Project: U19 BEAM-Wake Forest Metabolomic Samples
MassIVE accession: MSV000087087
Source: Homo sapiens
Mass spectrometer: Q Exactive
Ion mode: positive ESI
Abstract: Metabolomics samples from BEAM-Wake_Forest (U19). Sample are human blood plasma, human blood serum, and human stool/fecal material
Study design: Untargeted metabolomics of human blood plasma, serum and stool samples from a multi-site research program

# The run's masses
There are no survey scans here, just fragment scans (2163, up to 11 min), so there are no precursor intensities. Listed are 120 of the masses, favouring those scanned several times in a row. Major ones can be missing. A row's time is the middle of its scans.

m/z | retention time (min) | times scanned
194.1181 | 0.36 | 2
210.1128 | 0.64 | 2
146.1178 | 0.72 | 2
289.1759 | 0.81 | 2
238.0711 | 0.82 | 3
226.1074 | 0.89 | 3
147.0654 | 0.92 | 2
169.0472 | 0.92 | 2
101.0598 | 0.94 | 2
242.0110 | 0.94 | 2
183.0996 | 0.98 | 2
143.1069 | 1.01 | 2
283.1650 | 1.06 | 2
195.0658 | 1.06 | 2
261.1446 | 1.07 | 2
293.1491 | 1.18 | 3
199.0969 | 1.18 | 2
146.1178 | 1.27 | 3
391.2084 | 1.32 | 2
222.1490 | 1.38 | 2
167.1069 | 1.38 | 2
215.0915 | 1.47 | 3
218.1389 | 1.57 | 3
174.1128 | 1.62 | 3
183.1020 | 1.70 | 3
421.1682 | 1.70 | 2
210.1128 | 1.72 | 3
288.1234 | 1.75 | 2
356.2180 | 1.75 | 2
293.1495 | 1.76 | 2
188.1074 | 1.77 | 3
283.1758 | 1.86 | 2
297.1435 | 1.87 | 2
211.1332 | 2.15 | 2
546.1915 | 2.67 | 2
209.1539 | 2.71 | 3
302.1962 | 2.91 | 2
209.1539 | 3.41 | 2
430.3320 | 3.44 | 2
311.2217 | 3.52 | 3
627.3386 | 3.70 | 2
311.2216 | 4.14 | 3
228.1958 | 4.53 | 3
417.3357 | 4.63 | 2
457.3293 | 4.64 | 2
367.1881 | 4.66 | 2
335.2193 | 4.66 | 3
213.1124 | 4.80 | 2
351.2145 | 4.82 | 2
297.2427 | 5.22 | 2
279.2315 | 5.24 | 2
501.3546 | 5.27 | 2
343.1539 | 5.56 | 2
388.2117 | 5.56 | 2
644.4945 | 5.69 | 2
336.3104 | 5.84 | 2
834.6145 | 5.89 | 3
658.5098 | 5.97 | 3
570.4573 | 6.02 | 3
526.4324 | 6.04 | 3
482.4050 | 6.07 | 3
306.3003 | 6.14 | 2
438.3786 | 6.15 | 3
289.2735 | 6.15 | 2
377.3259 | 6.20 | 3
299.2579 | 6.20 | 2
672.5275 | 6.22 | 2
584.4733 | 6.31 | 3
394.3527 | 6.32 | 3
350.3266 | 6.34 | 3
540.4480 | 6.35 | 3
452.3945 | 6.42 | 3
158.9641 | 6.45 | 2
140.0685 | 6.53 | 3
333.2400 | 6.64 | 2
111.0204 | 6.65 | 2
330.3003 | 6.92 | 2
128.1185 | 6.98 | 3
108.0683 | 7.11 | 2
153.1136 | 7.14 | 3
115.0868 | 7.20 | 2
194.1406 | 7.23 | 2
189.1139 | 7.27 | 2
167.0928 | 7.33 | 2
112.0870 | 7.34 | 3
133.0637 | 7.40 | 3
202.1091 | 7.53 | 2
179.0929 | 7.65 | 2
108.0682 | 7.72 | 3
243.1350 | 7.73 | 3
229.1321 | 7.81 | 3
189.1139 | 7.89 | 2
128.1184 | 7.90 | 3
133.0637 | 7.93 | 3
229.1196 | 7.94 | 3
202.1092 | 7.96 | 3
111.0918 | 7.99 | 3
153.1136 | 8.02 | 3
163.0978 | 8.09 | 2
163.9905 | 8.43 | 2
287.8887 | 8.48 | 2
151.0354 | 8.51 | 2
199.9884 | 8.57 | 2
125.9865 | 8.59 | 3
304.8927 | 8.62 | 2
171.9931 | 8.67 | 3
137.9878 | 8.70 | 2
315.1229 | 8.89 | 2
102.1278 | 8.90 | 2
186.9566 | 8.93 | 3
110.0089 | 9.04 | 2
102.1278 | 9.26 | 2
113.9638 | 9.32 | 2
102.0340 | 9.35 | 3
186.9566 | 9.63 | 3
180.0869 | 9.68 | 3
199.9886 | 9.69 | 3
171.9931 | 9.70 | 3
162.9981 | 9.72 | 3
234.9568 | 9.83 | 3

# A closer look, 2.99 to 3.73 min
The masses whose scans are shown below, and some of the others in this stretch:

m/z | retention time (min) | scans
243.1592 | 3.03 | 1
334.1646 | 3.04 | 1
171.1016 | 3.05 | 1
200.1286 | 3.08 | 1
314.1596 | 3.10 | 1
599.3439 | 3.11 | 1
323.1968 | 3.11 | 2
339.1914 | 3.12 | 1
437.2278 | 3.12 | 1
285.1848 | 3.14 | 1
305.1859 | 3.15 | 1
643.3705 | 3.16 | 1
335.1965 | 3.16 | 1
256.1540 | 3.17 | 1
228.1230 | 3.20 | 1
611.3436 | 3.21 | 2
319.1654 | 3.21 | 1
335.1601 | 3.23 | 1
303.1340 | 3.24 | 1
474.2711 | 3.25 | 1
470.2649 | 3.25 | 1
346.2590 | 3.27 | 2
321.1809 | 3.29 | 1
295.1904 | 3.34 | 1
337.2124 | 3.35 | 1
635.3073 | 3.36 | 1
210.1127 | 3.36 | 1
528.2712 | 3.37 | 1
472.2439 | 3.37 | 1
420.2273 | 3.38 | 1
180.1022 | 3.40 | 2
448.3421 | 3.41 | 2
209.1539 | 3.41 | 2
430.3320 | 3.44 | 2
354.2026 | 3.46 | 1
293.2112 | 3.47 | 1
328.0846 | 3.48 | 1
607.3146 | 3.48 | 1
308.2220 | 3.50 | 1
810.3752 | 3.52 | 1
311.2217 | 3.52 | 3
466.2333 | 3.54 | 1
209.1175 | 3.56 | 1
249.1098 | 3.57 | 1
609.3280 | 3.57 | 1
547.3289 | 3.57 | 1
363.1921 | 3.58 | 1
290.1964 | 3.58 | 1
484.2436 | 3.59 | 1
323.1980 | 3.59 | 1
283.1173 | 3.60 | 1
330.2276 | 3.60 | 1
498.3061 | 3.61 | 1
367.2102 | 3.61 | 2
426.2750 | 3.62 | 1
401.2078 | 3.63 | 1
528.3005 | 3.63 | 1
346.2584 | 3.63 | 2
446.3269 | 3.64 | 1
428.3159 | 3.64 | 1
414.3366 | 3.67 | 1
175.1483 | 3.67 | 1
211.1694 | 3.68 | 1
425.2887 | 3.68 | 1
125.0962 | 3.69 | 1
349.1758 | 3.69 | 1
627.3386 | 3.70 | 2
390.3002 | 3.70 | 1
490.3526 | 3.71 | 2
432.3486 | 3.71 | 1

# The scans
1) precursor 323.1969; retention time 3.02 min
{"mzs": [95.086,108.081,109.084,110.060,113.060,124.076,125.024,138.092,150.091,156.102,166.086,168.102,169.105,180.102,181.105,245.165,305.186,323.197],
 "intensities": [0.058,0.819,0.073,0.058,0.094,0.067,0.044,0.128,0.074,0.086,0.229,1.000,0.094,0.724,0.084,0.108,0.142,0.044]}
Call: Ion formula probably C17H27N2O4+. (p = 0.64).
Peak formulas, by exact mass:
95.086: C7H11+
108.081: C7H10N+
110.060: C6H8NO+
113.060: C6H9O2+
124.076: C7H10NO+
125.024: C6H5O3+
138.092: C8H12NO+
150.091: C9H12NO+
156.102: C8H14NO2+
166.086: C9H12NO2+
168.102: C9H14NO2+
180.102: C10H14NO2+
245.165: C15H21N2O+ loss of C2H6O3
305.186: C17H25N2O3+ loss of H2O
323.197: C17H27N2O4+ precursor

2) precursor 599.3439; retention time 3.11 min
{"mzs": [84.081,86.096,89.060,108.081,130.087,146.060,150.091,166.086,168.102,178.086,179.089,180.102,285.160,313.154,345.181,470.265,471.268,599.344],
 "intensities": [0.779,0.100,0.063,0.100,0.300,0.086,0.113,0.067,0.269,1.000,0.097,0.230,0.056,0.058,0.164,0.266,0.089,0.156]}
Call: Ion C32H47N4O7+, likely [M+H]+ of C32H46N4O7; structure open. (p = 0.94).
Peak formulas, by exact mass:
84.081: C5H10N+
86.096: C5H12N+
108.081: C7H10N+
130.087: C6H12NO2+
146.060: C9H8NO+
150.091: C9H12NO+
166.086: C9H12NO2+
168.102: C9H14NO2+
178.086: C10H12NO2+
180.102: C10H14NO2+
285.160: C17H21N2O2+
313.154: C18H21N2O3+
345.181: C19H25N2O4+
470.265: C26H36N3O5+
599.344: C32H47N4O7+ precursor

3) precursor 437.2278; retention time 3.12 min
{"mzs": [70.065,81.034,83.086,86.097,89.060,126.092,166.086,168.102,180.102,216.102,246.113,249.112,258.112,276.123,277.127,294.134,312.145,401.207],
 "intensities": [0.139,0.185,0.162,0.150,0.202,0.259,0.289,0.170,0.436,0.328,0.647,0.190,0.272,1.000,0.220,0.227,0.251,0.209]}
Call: Precursor loses 2 H2O to 401.207. Tentative formulas, best first: C22H33N2O7+ 0.64. Under C22H33N2O7+: fragments: 401.207 C22H29N2O5+, 312.145 C15H22NO6+, 294.134 C15H20NO5+, 276.123 C15H18NO4+, 258.112 C15H16NO3+, 249.112 C14H17O4+, 246.113 C14H16NO3+, 216.102 C13H14NO2+, 180.102 C10H14NO2+, 168.102 C9H14NO2+, 166.086 C9H12NO2+, 126.092 C7H12NO+, 89.060 C4H9O2+, 86.097 C5H12N+, 83.086 C6H11+, 81.034 C5H5O+, 70.065 C4H8N+.

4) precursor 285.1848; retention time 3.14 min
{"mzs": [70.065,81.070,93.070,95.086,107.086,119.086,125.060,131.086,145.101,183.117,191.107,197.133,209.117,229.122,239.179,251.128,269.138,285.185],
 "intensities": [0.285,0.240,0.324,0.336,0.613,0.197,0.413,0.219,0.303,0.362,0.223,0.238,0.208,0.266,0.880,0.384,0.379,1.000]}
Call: Precursor loses CH2O2 to 239.179, C4H8 to 229.122. Small ions: 145.101 C11H13+, 131.086 C10H11+, 125.060 C7H9O2+, 119.086 C9H11+, 107.086 C8H11+, 95.086 C7H11+, 93.070 C7H9+, 81.070 C6H9+, 70.065 C4H8N+.

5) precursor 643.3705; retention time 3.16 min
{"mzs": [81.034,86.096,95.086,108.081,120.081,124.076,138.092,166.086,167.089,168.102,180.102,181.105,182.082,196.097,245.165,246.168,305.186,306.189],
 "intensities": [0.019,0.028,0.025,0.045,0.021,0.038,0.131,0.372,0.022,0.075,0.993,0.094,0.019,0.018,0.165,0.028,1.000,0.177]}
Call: Small ions: 138.092 C8H12NO+. Tentative formulas, best first: C34H51N4O8+ 0.17.

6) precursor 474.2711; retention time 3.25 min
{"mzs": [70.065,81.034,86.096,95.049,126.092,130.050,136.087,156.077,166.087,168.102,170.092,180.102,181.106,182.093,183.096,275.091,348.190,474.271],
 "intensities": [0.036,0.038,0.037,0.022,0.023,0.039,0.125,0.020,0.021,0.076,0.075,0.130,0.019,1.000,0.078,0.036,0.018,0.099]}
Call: Small ions: 170.092 C7H12N3O2+, 136.087 C7H10N3+. Tentative formulas, best first: C24H36N5O5+ 0.31.

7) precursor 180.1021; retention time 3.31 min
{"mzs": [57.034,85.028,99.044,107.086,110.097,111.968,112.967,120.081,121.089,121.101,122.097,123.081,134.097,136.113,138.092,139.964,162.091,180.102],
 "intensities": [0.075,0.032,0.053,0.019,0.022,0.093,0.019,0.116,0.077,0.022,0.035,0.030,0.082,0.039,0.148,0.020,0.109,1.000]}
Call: The ion is C10H14NO2+. (p = 0.94).
Peak formulas, by exact mass:
57.034: C3H5O+
85.028: C4H5O2+ loss of C6H9N
99.044: C5H7O2+ loss of C5H7N
107.086: C8H11+ loss of C2H3NO2
110.097: C7H12N+ loss of C3H2O2
120.081: C8H10N+ loss of C2H4O2
121.089: C8H11N+•
121.101: C9H13+ loss of CHNO2
122.097: C8H12N+ loss of C2H2O2
123.081: C8H11O+ loss of C2H3NO
134.097: C9H12N+ loss of CH2O2
136.113: C9H14N+ loss of CO2
138.092: C8H12NO+ loss of C2H2O
162.091: C10H12NO+ loss of H2O
180.102: C10H14NO2+ precursor

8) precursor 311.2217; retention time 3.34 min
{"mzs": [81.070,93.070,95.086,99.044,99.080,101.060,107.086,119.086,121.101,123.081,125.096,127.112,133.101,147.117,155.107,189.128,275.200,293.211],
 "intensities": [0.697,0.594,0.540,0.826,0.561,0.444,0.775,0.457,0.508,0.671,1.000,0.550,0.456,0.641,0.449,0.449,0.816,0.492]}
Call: The ion is C18H31O4+. (p = 1.00).
Peak formulas, by exact mass:
81.070: C6H9+
93.070: C7H9+
95.086: C7H11+
99.044: C5H7O2+
99.080: C6H11O+
101.060: C5H9O2+
107.086: C8H11+
119.086: C9H11+
121.101: C9H13+
123.081: C8H11O+
125.096: C8H13O+
127.112: C8H15O+
133.101: C10H13+
147.117: C11H15+
155.107: C9H15O2+
275.200: C18H27O2+ loss of 2 H2O
293.211: C18H29O3+ loss of H2O

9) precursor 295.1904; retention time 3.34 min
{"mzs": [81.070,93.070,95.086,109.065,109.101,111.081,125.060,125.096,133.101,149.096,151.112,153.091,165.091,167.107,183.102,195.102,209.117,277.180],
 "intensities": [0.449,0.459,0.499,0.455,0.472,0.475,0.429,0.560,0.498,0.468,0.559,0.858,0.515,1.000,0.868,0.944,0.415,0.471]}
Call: The ion is C17H27O4+. (p = 0.99).
Peak formulas, by exact mass:
81.070: C6H9+
93.070: C7H9+
95.086: C7H11+
109.065: C7H9O+
109.101: C8H13+
111.081: C7H11O+
125.060: C7H9O2+
125.096: C8H13O+
133.101: C10H13+
149.096: C10H13O+
151.112: C10H15O+
153.091: C9H13O2+
165.091: C10H13O2+
167.107: C10H15O2+
183.102: C10H15O3+
195.102: C11H15O3+
209.117: C12H17O3+ loss of C5H10O
277.180: C17H25O3+ loss of H2O

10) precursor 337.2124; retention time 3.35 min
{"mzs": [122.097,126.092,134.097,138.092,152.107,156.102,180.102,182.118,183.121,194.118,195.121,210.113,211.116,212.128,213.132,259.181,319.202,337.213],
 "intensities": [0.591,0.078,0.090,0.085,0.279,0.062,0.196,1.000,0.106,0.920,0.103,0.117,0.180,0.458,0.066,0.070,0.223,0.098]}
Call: Ion C18H29N2O4+; neutral C18H28N2O4, RDBE 6; structure open.
Peak formulas, by exact mass:
122.097: C8H12N+
126.092: C7H12NO+
134.097: C9H12N+
138.092: C8H12NO+
152.107: C9H14NO+
156.102: C8H14NO2+
180.102: C10H14NO2+
182.118: C10H16NO2+
194.118: C11H16NO2+
210.113: C11H16NO3+
212.128: C11H18NO3+
259.181: C16H23N2O+ loss of C2H6O3
319.202: C18H27N2O3+ loss of H2O
337.213: C18H29N2O4+ precursor

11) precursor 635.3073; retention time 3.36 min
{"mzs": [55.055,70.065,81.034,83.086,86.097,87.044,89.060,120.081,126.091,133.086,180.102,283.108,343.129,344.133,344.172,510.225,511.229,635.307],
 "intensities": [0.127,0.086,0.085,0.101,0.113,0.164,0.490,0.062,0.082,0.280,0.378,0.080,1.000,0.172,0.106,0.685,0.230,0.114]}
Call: Ion C34H43N4O8+, likely [M+H]+ of C34H42N4O8; structure open. (p = 0.94). Likely class: Tetrapyrroles and derivatives.
Peak formulas, by exact mass:
55.055: C4H7+
70.065: C4H8N+
81.034: C5H5O+
83.086: C6H11+
86.097: C5H12N+
87.044: C4H7O2+
120.081: C8H10N+
126.091: C7H12NO+
180.102: C10H14NO2+
283.108: C16H15N2O3+
343.129: C18H19N2O5+
344.172: C19H24N2O4+•
510.225: C27H32N3O7+
635.307: C34H43N4O8+ precursor

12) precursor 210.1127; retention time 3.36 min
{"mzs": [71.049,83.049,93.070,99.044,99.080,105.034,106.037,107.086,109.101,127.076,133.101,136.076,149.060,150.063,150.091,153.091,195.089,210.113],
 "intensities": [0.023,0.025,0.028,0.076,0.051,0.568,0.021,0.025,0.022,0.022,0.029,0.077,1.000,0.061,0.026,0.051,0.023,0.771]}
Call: The ion is C11H16NO3+. (p = 1.00). Likely class: Benzene and substituted derivatives.
Peak formulas, by exact mass:
99.044: C5H7O2+
99.080: C6H11O+
105.034: C7H5O+
136.076: C8H10NO+ loss of C3H6O2
149.060: C9H9O2+ loss of C2H7NO
153.091: C9H13O2+ loss of C2H3NO
210.113: C11H16NO3+ precursor

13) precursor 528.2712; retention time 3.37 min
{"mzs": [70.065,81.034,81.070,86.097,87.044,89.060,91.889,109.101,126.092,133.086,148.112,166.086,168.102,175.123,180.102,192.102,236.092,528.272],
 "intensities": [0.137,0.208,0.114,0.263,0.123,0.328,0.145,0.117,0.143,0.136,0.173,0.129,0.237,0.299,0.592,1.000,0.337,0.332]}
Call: Small ions: 148.112 C10H14N+, 133.086 C6H13O3+, 126.092 C7H12NO+, 109.101 C8H13+, 89.060 C4H9O2+, 87.044 C4H7O2+, 86.097 C5H12N+, 81.070 C6H9+, 81.034 C5H5O+, 70.065 C4H8N+.

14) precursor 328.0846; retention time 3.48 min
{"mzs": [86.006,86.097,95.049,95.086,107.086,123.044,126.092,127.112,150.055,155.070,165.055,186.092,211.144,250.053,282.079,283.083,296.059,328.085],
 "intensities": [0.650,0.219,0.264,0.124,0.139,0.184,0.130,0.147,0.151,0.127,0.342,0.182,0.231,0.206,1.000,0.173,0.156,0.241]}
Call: Ion C14H18NO6S+, likely [M+H]+ of C14H17NO6S; structure open. (p = 0.82).
Peak formulas, by exact mass:
86.006: C3H4NS+
86.097: C5H12N+
95.049: C6H7O+
95.086: C7H11+
107.086: C8H11+
123.044: C7H7O2+
126.092: C7H12NO+
127.112: C8H15O+
150.055: C8H8NO2+
155.070: C8H11O3+
165.055: C9H9O3+
186.092: C12H12NO+
250.053: C12H12NO3S+ loss of C2H6O3
282.079: C13H16NO4S+ loss of CH2O2
296.059: C13H14NO5S+ loss of CH4O
328.085: C14H18NO6S+ precursor

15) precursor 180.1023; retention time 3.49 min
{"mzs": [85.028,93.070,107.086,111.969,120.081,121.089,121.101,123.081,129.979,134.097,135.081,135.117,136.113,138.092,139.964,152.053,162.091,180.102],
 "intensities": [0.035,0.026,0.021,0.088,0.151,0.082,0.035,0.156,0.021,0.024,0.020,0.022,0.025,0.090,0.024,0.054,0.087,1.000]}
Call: The ion is C10H14NO2+. (p = 1.00).
Peak formulas, by exact mass:
85.028: C4H5O2+ loss of C6H9N
93.070: C7H9+ loss of C3H5NO2
107.086: C8H11+ loss of C2H3NO2
120.081: C8H10N+ loss of C2H4O2
121.089: C8H11N+•
121.101: C9H13+ loss of CHNO2
123.081: C8H11O+ loss of C2H3NO
134.097: C9H12N+ loss of CH2O2
135.081: C9H11O+ loss of CH3NO
136.113: C9H14N+ loss of CO2
138.092: C8H12NO+ loss of C2H2O
162.091: C10H12NO+ loss of H2O
180.102: C10H14NO2+ precursor

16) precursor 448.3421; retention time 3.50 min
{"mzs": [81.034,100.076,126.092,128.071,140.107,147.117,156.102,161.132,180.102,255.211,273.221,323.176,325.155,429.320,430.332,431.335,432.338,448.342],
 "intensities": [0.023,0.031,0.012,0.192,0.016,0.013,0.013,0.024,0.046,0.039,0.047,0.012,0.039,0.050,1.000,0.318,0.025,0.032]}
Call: The ion is C27H46NO4+. (p = 1.00). Likely class: Steroids and steroid derivatives.
Peak formulas, by exact mass:
128.071: C6H10NO2+
180.102: C10H14NO2+
273.221: C19H29O+
430.332: C27H44NO3+ loss of H2O
448.342: C27H46NO4+ precursor

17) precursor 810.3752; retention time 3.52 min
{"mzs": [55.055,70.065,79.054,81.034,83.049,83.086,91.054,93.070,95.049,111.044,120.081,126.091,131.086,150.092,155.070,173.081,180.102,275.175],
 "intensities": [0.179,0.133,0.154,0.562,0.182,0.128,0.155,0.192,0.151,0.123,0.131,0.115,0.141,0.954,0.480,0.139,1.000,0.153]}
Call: Small ions: 173.081 C8H13O4+, 155.070 C8H11O3+, 150.092 C9H12NO+, 131.086 C10H11+, 126.091 C7H12NO+, 120.081 C8H10N+, 111.044 C6H7O2+, 95.049 C6H7O+, 93.070 C7H9+, 91.054 C7H7+, 83.086 C6H11+, 83.049 C5H7O+, 81.034 C5H5O+, 79.054 C6H7+, 70.065 C4H8N+, 55.055 C4H7+.

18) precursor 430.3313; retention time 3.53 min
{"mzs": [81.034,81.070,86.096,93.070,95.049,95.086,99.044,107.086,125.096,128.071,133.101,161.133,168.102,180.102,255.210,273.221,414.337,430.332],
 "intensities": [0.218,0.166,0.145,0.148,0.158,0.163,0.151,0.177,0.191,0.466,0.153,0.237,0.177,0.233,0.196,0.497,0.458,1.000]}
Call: The ion is C27H44NO3+. (p = 0.96).
Peak formulas, by exact mass:
81.034: C5H5O+
81.070: C6H9+
86.096: C5H12N+
93.070: C7H9+
95.049: C6H7O+
95.086: C7H11+
99.044: C5H7O2+
107.086: C8H11+
125.096: C8H13O+
128.071: C6H10NO2+
133.101: C10H13+
161.133: C12H17+
168.102: C9H14NO2+
180.102: C10H14NO2+
255.210: C19H27+
273.221: C19H29O+
430.332: C27H44NO3+ precursor

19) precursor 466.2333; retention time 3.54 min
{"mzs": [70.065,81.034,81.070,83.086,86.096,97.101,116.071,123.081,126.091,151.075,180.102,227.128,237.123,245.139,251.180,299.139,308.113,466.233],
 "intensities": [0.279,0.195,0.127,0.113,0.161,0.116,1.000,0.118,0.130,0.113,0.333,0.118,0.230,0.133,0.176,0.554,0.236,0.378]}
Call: Ion formula probably C26H32N3O5+. (p = 0.57).
Peak formulas, by exact mass:
70.065: C4H8N+
81.034: C5H5O+
81.070: C6H9+
83.086: C6H11+
86.096: C5H12N+
97.101: C7H13+
116.071: C5H10NO2+
123.081: C8H11O+
126.091: C7H12NO+
151.075: C9H11O2+
180.102: C10H14NO2+
227.128: C12H19O4+
237.123: C12H17N2O3+
245.139: C12H21O5+
251.180: C19H23+
299.139: C17H19N2O3+
466.233: C26H32N3O5+ precursor

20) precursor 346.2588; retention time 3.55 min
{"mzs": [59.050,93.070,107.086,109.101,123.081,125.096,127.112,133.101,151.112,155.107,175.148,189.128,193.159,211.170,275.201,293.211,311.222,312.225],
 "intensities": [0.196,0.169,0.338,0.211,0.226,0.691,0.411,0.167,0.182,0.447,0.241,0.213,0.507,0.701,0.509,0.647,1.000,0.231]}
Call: Ion C18H36NO5+, likely [M+NH4]+ of C18H32O5; structure open. (p = 0.91).
Peak formulas, by exact mass:
59.050: C3H7O+
93.070: C7H9+
107.086: C8H11+
109.101: C8H13+
123.081: C8H11O+
125.096: C8H13O+
127.112: C8H15O+
133.101: C10H13+
151.112: C10H15O+
155.107: C9H15O2+
175.148: C13H19+
189.128: C13H17O+
211.170: C13H23O2+
275.201: C18H27O2+
293.211: C18H29O3+ loss of 2 H2O + NH3
311.222: C18H31O4+ loss of H2O + NH3

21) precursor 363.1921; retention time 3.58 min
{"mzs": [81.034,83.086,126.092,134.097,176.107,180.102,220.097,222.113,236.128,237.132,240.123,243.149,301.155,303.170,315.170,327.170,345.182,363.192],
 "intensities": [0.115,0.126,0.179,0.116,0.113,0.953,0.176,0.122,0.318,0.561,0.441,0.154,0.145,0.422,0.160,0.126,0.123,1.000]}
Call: Ion formula probably C19H27N2O5+. (p = 0.53).
Peak formulas, by exact mass:
81.034: C5H5O+
83.086: C6H11+
126.092: C7H12NO+
134.097: C9H12N+
176.107: C11H14NO+
180.102: C10H14NO2+
220.097: C12H14NO3+
222.113: C12H16NO3+
236.128: C13H18NO3+
240.123: C12H18NO4+
243.149: C15H19N2O+
301.155: C17H21N2O3+ loss of C2H6O2
303.170: C17H23N2O3+ loss of C2H4O2
315.170: C18H23N2O3+ loss of CH4O2
327.170: C19H23N2O3+ loss of 2 H2O
345.182: C19H25N2O4+ loss of H2O
363.192: C19H27N2O5+ precursor

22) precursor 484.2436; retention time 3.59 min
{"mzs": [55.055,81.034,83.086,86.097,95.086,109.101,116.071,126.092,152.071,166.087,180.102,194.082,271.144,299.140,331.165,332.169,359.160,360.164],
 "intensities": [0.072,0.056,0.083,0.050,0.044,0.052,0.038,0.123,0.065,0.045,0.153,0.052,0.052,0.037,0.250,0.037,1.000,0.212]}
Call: The ion is C26H34N3O6+. (p = 0.98). Likely class: Tetrapyrroles and derivatives.
Peak formulas, by exact mass:
55.055: C4H7+
81.034: C5H5O+
83.086: C6H11+
86.097: C5H12N+
95.086: C7H11+
109.101: C8H13+
126.092: C7H12NO+
152.071: C8H10NO2+
166.087: C9H12NO2+
180.102: C10H14NO2+
194.082: C10H12NO3+
271.144: C16H19N2O2+
331.165: C18H23N2O4+
359.160: C19H23N2O5+

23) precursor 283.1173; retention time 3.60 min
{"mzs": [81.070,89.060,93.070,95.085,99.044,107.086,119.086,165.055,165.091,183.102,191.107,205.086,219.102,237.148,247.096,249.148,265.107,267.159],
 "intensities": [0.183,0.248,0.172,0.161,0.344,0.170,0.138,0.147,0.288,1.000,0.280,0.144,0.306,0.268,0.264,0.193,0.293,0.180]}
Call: Ion C14H19O6+, likely [M+H]+ of C14H18O6; structure open. (p = 0.93).
Peak formulas, by exact mass:
81.070: C6H9+
89.060: C4H9O2+
93.070: C7H9+
95.085: C7H11+
99.044: C5H7O2+
107.086: C8H11+
119.086: C9H11+
165.055: C9H9O3+
165.091: C10H13O2+
183.102: C10H15O3+
191.107: C12H15O2+ loss of C2H4O4
205.086: C12H13O3+ loss of C2H6O3
219.102: C13H15O3+ loss of CH2O2 + H2O
247.096: C14H15O4+ loss of 2 H2O
265.107: C14H17O5+ loss of H2O
Structure candidates for C14H18O6 [M+H]+, most likely first:
CC1CCC2C(=O)C(=O)OC3OC4(C)CCC1C32OO4 0.38
CC1C(=O)OC2OC3(C)CCC4CC(=O)CC1C42OO3 0.03
not listed 0.59

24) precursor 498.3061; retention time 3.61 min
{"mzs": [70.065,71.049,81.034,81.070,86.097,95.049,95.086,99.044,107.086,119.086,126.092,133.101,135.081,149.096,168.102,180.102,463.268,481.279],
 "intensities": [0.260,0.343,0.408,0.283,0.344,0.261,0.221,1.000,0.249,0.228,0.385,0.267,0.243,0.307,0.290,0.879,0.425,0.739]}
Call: Ion formula probably C26H44NO8+. (p = 0.85).
Peak formulas, by exact mass:
70.065: C4H8N+
71.049: C4H7O+
81.034: C5H5O+
81.070: C6H9+
86.097: C5H12N+
95.049: C6H7O+
95.086: C7H11+
99.044: C5H7O2+
107.086: C8H11+
119.086: C9H11+
126.092: C7H12NO+
133.101: C10H13+
135.081: C9H11O+
149.096: C10H13O+
168.102: C9H14NO2+
180.102: C10H14NO2+
463.268: C26H39O7+ loss of H2O + NH3
481.279: C26H41O8+ loss of NH3

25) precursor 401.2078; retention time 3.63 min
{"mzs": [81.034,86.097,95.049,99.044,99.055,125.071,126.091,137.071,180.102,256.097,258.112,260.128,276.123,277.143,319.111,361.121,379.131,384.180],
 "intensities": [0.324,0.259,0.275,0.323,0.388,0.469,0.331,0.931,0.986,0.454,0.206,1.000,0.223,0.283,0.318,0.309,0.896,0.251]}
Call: Small ions: 137.071 C7H9N2O+, 126.091 C7H12NO+, 125.071 C6H9N2O+, 99.055 C4H7N2O+, 99.044 C5H7O2+, 95.049 C6H7O+, 86.097 C5H12N+, 81.034 C5H5O+. Tentative formulas, best first: C22H29N2O5+ 0.45.

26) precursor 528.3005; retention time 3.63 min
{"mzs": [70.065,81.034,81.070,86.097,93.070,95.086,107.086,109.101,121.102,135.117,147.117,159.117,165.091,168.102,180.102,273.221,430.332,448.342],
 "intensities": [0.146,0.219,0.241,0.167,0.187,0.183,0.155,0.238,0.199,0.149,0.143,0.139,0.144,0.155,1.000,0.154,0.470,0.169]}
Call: Small ions: 165.091 C10H13O2+, 159.117 C12H15+, 147.117 C11H15+, 135.117 C10H15+, 121.102 C9H13+, 109.101 C8H13+, 107.086 C8H11+, 95.086 C7H11+, 93.070 C7H9+, 86.097 C5H12N+, 81.070 C6H9+, 81.034 C5H5O+, 70.065 C4H8N+. Tentative formulas, best first: C27H46NO7S+ 0.19.

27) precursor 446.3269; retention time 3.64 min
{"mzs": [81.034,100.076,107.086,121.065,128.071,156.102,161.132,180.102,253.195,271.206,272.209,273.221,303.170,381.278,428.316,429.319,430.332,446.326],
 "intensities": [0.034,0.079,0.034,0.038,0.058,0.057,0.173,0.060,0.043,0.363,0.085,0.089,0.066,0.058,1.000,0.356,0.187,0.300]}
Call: The ion is C27H44NO4+. (p = 0.99). Likely class: Steroids and steroid derivatives.
Peak formulas, by exact mass:
100.076: C5H10NO+
128.071: C6H10NO2+
156.102: C8H14NO2+
161.132: C12H17+
180.102: C10H14NO2+
253.195: C19H25+
271.206: C19H27O+
273.221: C19H29O+
381.278: C26H37O2+
428.316: C27H42NO3+ loss of H2O
446.326: C27H44NO4+ precursor

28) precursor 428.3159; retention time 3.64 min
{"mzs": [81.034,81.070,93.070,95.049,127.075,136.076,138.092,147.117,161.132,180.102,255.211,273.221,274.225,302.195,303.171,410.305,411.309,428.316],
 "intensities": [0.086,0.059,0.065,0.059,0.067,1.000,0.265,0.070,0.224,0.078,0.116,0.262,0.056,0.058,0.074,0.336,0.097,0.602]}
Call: The ion is C27H42NO3+. (p = 1.00). Likely class: Steroids and steroid derivatives.
Peak formulas, by exact mass:
81.034: C5H5O+
81.070: C6H9+
93.070: C7H9+
95.049: C6H7O+
127.075: C7H11O2+
136.076: C8H10NO+
138.092: C8H12NO+
147.117: C11H15+
161.132: C12H17+
180.102: C10H14NO2+
255.211: C19H27+
273.221: C19H29O+
410.305: C27H40NO2+ loss of H2O
428.316: C27H42NO3+ precursor

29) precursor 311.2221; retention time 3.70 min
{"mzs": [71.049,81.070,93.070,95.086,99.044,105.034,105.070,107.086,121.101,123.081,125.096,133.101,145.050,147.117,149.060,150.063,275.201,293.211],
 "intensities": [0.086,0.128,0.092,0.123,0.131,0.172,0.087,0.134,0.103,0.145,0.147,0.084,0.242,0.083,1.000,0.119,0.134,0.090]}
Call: The ion is C18H31O4+. (p = 0.96).
Peak formulas, by exact mass:
71.049: C4H7O+
81.070: C6H9+
93.070: C7H9+
95.086: C7H11+
99.044: C5H7O2+
105.034: C7H5O+
105.070: C8H9+
107.086: C8H11+
121.101: C9H13+
123.081: C8H11O+
125.096: C8H13O+
133.101: C10H13+
145.050: C6H9O4+
147.117: C11H15+
149.060: C9H9O2+
275.201: C18H27O2+ loss of 2 H2O
293.211: C18H29O3+ loss of H2O

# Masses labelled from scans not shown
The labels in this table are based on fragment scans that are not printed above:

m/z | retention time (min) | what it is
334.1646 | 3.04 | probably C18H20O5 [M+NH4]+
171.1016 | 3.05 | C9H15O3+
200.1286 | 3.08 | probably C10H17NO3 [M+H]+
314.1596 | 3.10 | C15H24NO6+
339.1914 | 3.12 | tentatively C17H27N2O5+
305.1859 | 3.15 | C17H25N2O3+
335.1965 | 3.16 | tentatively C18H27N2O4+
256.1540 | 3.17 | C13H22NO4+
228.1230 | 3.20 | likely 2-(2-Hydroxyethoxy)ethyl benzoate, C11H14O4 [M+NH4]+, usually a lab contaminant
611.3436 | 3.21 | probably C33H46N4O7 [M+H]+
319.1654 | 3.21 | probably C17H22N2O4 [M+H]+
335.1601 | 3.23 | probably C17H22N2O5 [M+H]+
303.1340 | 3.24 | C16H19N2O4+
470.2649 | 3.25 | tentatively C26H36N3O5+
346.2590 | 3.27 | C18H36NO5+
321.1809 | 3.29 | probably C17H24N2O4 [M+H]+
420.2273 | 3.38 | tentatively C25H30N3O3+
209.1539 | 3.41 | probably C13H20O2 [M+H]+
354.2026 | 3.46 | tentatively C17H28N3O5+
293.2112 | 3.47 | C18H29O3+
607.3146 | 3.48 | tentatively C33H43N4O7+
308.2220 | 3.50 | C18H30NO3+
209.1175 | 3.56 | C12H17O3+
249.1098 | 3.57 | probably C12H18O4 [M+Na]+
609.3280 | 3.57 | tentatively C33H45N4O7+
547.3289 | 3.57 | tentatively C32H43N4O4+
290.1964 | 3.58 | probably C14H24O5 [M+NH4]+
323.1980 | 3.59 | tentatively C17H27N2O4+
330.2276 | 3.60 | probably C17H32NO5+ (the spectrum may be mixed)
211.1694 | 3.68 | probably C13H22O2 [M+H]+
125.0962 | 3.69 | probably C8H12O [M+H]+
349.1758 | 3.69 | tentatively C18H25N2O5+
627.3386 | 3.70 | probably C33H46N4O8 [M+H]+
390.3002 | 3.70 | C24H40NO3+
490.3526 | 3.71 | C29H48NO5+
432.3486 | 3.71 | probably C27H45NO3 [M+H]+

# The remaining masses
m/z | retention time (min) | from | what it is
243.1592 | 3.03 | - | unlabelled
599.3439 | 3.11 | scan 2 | probably C32H46N4O7 [M+H]+
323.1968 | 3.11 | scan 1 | tentatively C17H27N2O4+
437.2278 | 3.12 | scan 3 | unlabelled
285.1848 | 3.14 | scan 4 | unlabelled
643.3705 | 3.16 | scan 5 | unlabelled
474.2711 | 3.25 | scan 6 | unlabelled
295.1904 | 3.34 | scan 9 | C17H27O4+
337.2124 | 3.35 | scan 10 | C18H29N2O4+
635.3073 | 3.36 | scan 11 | probably C34H42N4O8 [M+H]+
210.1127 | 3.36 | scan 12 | C11H16NO3+
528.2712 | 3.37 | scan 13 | unlabelled
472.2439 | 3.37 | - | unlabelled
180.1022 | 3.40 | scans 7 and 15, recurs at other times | C10H14NO2+ (perhaps background, or a peak's tail)
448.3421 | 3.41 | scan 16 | C27H46NO4+
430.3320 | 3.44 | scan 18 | C27H44NO3+
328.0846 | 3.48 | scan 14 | probably C14H17NO6S [M+H]+
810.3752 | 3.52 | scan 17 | unlabelled
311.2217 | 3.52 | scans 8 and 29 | C18H31O4+
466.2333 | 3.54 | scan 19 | tentatively C26H32N3O5+
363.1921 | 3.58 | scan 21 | tentatively C19H27N2O5+
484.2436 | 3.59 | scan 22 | C26H34N3O6+
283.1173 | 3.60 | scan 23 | probably C14H18O6 [M+H]+
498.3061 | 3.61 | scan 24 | tentatively C26H44NO8+
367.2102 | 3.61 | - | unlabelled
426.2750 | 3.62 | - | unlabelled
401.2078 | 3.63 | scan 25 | unlabelled
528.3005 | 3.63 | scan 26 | unlabelled
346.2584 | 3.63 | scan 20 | probably C18H32O5 [M+NH4]+
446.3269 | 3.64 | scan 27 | C27H44NO4+
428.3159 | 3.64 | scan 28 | C27H42NO3+
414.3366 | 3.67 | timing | probably [M+H-H2O]+ of the molecule that gives 432.3486 (C27H45NO3)
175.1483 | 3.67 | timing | probably [M+H-2H2O]+ of the molecule that gives 211.1694 (C13H22O2)
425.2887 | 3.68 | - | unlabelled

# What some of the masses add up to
- At 3.68 min, 2 masses probably come from one molecule, C13H22O2: 211.1694 [M+H]+ and 175.1483 [M+H-2H2O]+.
- At 3.71 min, 2 masses probably come from one molecule, C27H45NO3: 432.3486 [M+H]+ and 414.3366 [M+H-H2O]+.